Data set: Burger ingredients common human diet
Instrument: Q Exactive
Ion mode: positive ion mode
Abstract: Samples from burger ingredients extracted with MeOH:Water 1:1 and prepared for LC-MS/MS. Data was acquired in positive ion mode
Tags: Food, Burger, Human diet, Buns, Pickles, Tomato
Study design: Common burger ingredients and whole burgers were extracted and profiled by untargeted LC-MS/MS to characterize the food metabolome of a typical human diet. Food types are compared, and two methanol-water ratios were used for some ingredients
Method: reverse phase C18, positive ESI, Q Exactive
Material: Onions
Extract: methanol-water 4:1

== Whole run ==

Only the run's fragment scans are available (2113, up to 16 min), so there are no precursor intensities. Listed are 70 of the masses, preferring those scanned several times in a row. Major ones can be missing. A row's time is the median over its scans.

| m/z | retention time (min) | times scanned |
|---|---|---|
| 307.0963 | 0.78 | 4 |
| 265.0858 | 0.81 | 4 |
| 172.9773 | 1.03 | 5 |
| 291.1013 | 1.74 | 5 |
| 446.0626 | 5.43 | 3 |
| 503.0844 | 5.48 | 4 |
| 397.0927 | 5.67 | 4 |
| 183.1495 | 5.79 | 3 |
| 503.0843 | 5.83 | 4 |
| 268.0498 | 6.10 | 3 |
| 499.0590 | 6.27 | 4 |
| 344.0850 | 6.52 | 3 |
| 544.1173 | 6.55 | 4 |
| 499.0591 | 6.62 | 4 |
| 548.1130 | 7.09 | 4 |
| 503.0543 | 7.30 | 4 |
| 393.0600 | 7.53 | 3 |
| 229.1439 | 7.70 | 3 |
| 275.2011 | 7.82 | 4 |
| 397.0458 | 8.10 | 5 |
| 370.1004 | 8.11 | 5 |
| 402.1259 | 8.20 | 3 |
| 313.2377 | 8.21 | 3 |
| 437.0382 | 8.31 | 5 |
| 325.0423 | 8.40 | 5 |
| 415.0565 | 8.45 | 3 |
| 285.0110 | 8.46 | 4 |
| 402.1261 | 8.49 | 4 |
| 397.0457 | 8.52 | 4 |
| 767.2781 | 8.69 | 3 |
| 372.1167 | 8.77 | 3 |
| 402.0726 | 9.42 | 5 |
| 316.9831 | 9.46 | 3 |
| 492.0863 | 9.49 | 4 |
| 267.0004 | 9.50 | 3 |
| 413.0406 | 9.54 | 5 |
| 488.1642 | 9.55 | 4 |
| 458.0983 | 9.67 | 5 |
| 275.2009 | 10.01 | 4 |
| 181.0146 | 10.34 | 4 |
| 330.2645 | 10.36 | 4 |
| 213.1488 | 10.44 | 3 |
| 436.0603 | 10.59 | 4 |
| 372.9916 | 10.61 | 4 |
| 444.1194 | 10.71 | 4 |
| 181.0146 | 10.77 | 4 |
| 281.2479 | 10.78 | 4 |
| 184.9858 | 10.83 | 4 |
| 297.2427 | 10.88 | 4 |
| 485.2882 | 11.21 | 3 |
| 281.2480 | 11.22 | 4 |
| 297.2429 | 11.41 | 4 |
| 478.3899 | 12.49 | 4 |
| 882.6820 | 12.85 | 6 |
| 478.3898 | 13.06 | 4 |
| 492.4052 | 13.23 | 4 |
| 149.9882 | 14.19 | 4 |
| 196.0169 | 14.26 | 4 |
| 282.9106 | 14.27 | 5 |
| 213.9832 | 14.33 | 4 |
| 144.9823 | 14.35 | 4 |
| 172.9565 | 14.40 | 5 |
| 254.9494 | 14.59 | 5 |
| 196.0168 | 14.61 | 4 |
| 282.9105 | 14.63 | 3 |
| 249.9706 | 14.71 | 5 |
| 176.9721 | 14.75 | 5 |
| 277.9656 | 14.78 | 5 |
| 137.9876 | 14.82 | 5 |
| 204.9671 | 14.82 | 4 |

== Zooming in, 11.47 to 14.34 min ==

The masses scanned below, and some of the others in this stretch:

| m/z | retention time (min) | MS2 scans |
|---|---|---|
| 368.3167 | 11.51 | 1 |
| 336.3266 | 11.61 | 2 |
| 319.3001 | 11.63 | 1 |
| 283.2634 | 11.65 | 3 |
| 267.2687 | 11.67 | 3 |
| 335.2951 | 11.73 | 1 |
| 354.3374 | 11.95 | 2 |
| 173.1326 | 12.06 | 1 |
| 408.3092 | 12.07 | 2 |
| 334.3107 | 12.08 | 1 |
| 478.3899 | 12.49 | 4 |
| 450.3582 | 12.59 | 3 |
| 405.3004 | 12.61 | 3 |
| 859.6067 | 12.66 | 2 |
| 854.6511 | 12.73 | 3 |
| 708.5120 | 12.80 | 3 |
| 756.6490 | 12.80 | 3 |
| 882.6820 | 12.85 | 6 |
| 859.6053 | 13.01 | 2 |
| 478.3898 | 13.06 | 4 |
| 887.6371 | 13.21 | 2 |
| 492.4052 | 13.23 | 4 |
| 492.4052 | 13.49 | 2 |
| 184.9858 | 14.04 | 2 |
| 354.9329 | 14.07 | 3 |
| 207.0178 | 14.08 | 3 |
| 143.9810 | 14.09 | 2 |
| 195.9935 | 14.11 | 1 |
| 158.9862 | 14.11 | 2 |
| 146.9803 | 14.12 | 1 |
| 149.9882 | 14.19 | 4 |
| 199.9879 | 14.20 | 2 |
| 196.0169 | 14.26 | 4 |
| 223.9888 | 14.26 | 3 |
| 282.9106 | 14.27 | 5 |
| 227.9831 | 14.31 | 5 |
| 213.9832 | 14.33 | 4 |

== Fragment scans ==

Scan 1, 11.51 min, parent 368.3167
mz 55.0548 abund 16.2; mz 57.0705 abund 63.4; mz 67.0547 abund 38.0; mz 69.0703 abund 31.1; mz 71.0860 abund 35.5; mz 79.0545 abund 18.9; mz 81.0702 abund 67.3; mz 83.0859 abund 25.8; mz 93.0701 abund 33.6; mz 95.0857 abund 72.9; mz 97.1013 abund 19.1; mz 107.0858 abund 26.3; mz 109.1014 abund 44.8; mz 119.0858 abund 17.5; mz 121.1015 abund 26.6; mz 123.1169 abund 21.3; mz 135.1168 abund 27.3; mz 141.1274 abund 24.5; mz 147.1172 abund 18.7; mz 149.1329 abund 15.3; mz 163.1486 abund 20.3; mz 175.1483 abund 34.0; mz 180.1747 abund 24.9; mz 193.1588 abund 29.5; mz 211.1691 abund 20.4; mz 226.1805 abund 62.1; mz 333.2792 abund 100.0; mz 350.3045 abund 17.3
Ion C22H42NO3+, likely [M+H]+ of C22H41NO3; structure open. (p = 0.76).
Peak assignments:
- 333.2792 C22H37O2+
- 226.1805 C13H24NO2+
- 211.1691 C13H23O2+
- 193.1588 C13H21O+
- 180.1747 C12H22N+
- 175.1483 C13H19+
- 163.1486 C12H19+
- 149.1329 C11H17+
- 147.1172 C11H15+
- 141.1274 C9H17O+
- 135.1168 C10H15+
- 123.1169 C9H15+
- 121.1015 C9H13+
- 119.0858 C9H11+
- 109.1014 C8H13+
- 107.0858 C8H11+
- 97.1013 C7H13+
- 95.0857 C7H11+
- 93.0701 C7H9+
- 83.0859 C6H11+
- 81.0702 C6H9+
- 79.0545 C6H7+
- 71.0860 C5H11+
- 69.0703 C5H9+
- 67.0547 C5H7+
- 57.0705 C4H9+
- 55.0548 C4H7+

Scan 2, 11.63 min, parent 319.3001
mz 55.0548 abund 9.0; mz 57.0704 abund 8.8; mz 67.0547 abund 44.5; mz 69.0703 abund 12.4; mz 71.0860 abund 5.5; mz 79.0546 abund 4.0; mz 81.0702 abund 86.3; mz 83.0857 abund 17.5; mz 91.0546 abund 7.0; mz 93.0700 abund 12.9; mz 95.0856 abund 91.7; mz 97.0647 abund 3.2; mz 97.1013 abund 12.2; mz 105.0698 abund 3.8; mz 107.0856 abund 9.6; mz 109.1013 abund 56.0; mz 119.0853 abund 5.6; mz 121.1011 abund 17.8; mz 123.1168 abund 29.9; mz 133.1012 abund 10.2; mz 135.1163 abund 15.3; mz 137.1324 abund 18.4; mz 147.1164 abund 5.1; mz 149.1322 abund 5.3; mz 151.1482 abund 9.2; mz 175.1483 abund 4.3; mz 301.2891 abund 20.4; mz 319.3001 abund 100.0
The ion is C22H39O+. (p = 1.00). Class: Fatty Acyls.
Peak assignments:
- 319.3001 C22H39O+ (precursor)
- 301.2891 C22H37+
- 175.1483 C13H19+
- 151.1482 C11H19+
- 149.1322 C11H17+
- 147.1164 C11H15+
- 137.1324 C10H17+
- 135.1163 C10H15+
- 133.1012 C10H13+
- 123.1168 C9H15+
- 121.1011 C9H13+
- 119.0853 C9H11+
- 109.1013 C8H13+
- 107.0856 C8H11+
- 105.0698 C8H9+
- 97.1013 C7H13+
- 95.0856 C7H11+
- 93.0700 C7H9+
- 91.0546 C7H7+
- 83.0857 C6H11+
- 81.0702 C6H9+
- 79.0546 C6H7+
- 71.0860 C5H11+
- 69.0703 C5H9+
- 67.0547 C5H7+
- 57.0704 C4H9+
- 55.0548 C4H7+

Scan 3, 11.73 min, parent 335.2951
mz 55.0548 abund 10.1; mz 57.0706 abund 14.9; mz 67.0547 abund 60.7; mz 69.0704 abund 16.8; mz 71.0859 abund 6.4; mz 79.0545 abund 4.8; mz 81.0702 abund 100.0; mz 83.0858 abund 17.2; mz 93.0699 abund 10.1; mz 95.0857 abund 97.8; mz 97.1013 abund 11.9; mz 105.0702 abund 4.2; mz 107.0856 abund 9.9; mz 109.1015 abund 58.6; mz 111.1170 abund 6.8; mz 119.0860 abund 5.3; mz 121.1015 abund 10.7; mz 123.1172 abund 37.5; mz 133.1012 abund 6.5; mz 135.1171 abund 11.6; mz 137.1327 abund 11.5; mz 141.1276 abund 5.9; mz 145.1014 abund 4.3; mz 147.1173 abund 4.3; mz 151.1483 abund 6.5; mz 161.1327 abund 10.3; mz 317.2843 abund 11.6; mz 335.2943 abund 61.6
The ion is C22H39O2+. (p = 1.00). Class: Fatty Acyls.
Peak assignments:
- 335.2943 C22H39O2+ (precursor)
- 317.2843 C22H37O+
- 161.1327 C12H17+
- 151.1483 C11H19+
- 147.1173 C11H15+
- 145.1014 C11H13+
- 141.1276 C9H17O+
- 137.1327 C10H17+
- 135.1171 C10H15+
- 133.1012 C10H13+
- 123.1172 C9H15+
- 121.1015 C9H13+
- 119.0860 C9H11+
- 111.1170 C8H15+
- 109.1015 C8H13+
- 107.0856 C8H11+
- 105.0702 C8H9+
- 97.1013 C7H13+
- 95.0857 C7H11+
- 93.0699 C7H9+
- 83.0858 C6H11+
- 81.0702 C6H9+
- 79.0545 C6H7+
- 71.0859 C5H11+
- 69.0704 C5H9+
- 67.0547 C5H7+
- 57.0706 C4H9+
- 55.0548 C4H7+

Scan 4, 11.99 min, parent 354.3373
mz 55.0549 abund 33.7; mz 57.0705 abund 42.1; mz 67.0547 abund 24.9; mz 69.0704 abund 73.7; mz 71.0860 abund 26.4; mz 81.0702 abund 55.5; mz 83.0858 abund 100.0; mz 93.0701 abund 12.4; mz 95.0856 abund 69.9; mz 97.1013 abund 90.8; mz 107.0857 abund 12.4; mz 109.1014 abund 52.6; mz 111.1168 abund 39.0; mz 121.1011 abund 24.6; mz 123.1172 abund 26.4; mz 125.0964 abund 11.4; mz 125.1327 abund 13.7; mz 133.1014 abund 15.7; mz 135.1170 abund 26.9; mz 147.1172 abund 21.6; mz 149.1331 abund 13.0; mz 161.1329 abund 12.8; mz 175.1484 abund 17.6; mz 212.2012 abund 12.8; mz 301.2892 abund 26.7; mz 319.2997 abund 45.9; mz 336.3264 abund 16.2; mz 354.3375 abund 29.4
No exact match. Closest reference: FA 22:1 amide ([M+H]+ 338.3417), shifted by +15.9949 (+O). (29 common, 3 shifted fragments) That gives C22H43NO2 ([M+H]+). Likely change: an extra oxygen (hydroxylated or oxidized form). The link is tentative.
Peak assignments:
- 354.3375 C22H44NO2+ (precursor)
- 319.2997 C22H39O+
- 212.2012 C13H26NO+
- 149.1331 C11H17+
- 135.1170 C10H15+
- 125.1327 C9H17+
- 125.0964 C8H13O+
- 123.1172 C9H15+
- 121.1011 C9H13+
- 111.1168 C8H15+
- 109.1014 C8H13+
- 107.0857 C8H11+
- 97.1013 C7H13+
- 95.0856 C7H11+
- 93.0701 C7H9+
- 83.0858 C6H11+
- 81.0702 C6H9+
- 71.0860 C5H11+
- 69.0704 C5H9+
- 67.0547 C5H7+
- 57.0705 C4H9+
- 55.0549 C4H7+

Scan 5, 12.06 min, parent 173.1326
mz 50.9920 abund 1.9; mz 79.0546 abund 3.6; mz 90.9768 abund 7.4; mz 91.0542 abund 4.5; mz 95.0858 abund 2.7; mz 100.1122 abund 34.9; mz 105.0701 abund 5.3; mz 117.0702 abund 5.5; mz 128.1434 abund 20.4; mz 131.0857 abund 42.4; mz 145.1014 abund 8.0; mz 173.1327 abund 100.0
The ion is C13H17+. (p = 0.98).
Peak assignments:
- 173.1327 C13H17+ (precursor)
- 145.1014 C11H13+
- 131.0857 C10H11+
- 117.0702 C9H9+
- 105.0701 C8H9+
- 95.0858 C7H11+
- 91.0542 C7H7+
- 79.0546 C6H7+

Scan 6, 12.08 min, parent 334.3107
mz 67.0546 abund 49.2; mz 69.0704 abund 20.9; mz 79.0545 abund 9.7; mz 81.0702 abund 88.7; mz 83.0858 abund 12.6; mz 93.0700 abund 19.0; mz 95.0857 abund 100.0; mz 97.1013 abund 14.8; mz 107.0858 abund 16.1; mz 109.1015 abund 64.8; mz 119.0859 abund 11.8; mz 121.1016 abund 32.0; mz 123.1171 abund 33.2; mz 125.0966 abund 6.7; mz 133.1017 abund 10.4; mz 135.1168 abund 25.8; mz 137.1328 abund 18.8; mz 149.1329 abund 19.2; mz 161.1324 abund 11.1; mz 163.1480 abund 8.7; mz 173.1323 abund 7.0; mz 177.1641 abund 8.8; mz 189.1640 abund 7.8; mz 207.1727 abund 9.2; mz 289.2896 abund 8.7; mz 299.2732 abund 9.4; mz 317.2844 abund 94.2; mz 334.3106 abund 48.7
The ion is C22H40NO+. (p = 1.00). Class: Fatty Acyls.
Peak assignments:
- 334.3106 C22H40NO+ (precursor)
- 317.2844 C22H37O+
- 299.2732 C22H35+
- 289.2896 C21H37+
- 189.1640 C14H21+
- 177.1641 C13H21+
- 173.1323 C13H17+
- 163.1480 C12H19+
- 161.1324 C12H17+
- 149.1329 C11H17+
- 137.1328 C10H17+
- 135.1168 C10H15+
- 133.1017 C10H13+
- 125.0966 C8H13O+
- 123.1171 C9H15+
- 121.1016 C9H13+
- 119.0859 C9H11+
- 109.1015 C8H13+
- 107.0858 C8H11+
- 97.1013 C7H13+
- 95.0857 C7H11+
- 93.0700 C7H9+
- 83.0858 C6H11+
- 81.0702 C6H9+
- 79.0545 C6H7+
- 69.0704 C5H9+
- 67.0546 C5H7+

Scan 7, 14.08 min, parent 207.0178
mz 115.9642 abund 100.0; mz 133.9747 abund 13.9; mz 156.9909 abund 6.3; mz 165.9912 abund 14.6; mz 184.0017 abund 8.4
Reads as inorganic or metal-containing ion. (p = 0.80)

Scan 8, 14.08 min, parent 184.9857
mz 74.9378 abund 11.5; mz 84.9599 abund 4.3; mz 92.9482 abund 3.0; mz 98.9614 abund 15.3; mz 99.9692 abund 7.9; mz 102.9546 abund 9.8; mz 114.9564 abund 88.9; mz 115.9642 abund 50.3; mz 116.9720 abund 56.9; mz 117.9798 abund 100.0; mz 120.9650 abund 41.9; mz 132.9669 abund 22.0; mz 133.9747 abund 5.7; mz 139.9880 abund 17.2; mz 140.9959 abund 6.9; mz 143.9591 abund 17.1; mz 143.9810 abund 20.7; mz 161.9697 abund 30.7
Reads as inorganic or metal-containing ion. (p = 0.80)

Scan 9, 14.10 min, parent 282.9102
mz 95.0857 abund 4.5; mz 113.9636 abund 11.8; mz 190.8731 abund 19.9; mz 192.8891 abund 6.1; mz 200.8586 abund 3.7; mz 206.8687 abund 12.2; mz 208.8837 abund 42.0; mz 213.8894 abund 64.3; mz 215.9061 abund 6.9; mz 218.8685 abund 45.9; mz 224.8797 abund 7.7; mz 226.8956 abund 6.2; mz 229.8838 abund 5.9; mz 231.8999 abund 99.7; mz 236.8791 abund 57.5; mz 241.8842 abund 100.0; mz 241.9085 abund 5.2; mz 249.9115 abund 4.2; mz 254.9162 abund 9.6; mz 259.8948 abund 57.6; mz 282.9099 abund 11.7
Reads as inorganic or metal-containing ion. (p = 0.80)

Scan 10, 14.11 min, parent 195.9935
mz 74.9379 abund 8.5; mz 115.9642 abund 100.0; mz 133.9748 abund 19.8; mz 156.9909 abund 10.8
Reads as inorganic or metal-containing ion. (p = 0.80)

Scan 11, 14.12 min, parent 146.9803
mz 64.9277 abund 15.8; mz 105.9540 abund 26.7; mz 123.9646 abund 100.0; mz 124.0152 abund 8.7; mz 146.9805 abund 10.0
Reads as inorganic or metal-containing ion. (p = 0.80)

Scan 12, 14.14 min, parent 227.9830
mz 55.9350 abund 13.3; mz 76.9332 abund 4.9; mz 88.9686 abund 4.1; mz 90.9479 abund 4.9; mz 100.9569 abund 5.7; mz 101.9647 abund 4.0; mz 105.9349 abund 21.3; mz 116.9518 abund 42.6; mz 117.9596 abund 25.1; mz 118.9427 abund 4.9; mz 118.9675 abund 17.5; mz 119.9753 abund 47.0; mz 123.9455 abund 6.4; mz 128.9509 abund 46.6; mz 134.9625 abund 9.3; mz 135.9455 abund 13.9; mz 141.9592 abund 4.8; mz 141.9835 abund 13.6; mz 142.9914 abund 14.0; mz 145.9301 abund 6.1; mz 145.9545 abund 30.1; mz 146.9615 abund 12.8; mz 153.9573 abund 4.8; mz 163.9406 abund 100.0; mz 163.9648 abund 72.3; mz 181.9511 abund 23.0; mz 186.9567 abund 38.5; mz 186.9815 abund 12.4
Reads as inorganic or metal-containing ion. (p = 0.80)

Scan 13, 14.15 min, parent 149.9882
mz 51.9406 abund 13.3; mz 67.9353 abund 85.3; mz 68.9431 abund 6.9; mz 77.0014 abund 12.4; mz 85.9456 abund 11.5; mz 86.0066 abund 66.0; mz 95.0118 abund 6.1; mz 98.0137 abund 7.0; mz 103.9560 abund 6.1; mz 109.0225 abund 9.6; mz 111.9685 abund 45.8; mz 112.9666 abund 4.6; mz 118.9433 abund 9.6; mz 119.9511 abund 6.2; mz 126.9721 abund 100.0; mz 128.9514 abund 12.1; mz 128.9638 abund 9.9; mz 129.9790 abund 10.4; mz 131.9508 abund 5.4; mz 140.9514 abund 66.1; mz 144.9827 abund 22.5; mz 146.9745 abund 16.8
Reads as inorganic or metal-containing ion. (p = 0.80)

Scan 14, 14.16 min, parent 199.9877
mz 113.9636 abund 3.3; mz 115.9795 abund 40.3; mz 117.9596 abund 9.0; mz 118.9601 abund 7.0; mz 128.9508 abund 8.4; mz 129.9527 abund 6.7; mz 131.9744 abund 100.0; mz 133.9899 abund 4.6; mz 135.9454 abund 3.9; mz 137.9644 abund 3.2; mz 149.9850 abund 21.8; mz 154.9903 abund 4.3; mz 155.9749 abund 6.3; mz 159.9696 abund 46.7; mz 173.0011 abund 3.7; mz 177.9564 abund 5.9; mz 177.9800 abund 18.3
Reads as inorganic or metal-containing ion. (p = 0.80)

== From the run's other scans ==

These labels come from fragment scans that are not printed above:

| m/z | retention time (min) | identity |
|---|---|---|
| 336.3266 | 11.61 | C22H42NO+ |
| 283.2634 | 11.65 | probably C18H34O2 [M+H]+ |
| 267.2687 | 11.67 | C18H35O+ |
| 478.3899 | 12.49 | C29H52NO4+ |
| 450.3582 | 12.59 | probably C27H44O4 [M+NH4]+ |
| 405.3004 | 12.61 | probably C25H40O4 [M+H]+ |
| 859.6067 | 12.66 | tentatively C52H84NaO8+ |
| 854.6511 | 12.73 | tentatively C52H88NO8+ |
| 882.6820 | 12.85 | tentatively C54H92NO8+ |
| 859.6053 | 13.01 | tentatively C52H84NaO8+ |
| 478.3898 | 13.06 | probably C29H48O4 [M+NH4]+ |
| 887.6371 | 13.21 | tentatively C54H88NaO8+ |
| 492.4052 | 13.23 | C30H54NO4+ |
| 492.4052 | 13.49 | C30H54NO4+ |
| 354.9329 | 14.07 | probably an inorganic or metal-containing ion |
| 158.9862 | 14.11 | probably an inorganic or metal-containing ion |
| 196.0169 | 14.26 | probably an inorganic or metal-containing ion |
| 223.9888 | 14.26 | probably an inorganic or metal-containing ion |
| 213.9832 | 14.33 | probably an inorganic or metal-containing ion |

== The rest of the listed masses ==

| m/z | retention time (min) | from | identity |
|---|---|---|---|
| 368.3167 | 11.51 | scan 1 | probably C22H41NO3 [M+H]+ |
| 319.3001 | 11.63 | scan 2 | C22H39O+ |
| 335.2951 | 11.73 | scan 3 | C22H39O2+ |
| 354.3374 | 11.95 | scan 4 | probably C22H43NO2 [M+H]+ |
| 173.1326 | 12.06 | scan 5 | C13H17+ |
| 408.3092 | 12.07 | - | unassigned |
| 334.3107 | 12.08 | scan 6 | C22H40NO+ |
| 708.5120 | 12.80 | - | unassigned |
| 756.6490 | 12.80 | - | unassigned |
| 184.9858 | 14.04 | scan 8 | probably an inorganic or metal-containing ion |
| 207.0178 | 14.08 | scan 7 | probably an inorganic or metal-containing ion |
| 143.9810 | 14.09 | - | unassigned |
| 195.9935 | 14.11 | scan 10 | probably an inorganic or metal-containing ion |
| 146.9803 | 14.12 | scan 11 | probably an inorganic or metal-containing ion |
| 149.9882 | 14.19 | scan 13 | probably an inorganic or metal-containing ion |
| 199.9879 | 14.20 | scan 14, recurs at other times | probably an inorganic or metal-containing ion (perhaps background, or a peak's tail) |
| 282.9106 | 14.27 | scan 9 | probably an inorganic or metal-containing ion |
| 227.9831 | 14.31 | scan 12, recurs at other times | probably an inorganic or metal-containing ion (perhaps background, or a peak's tail) |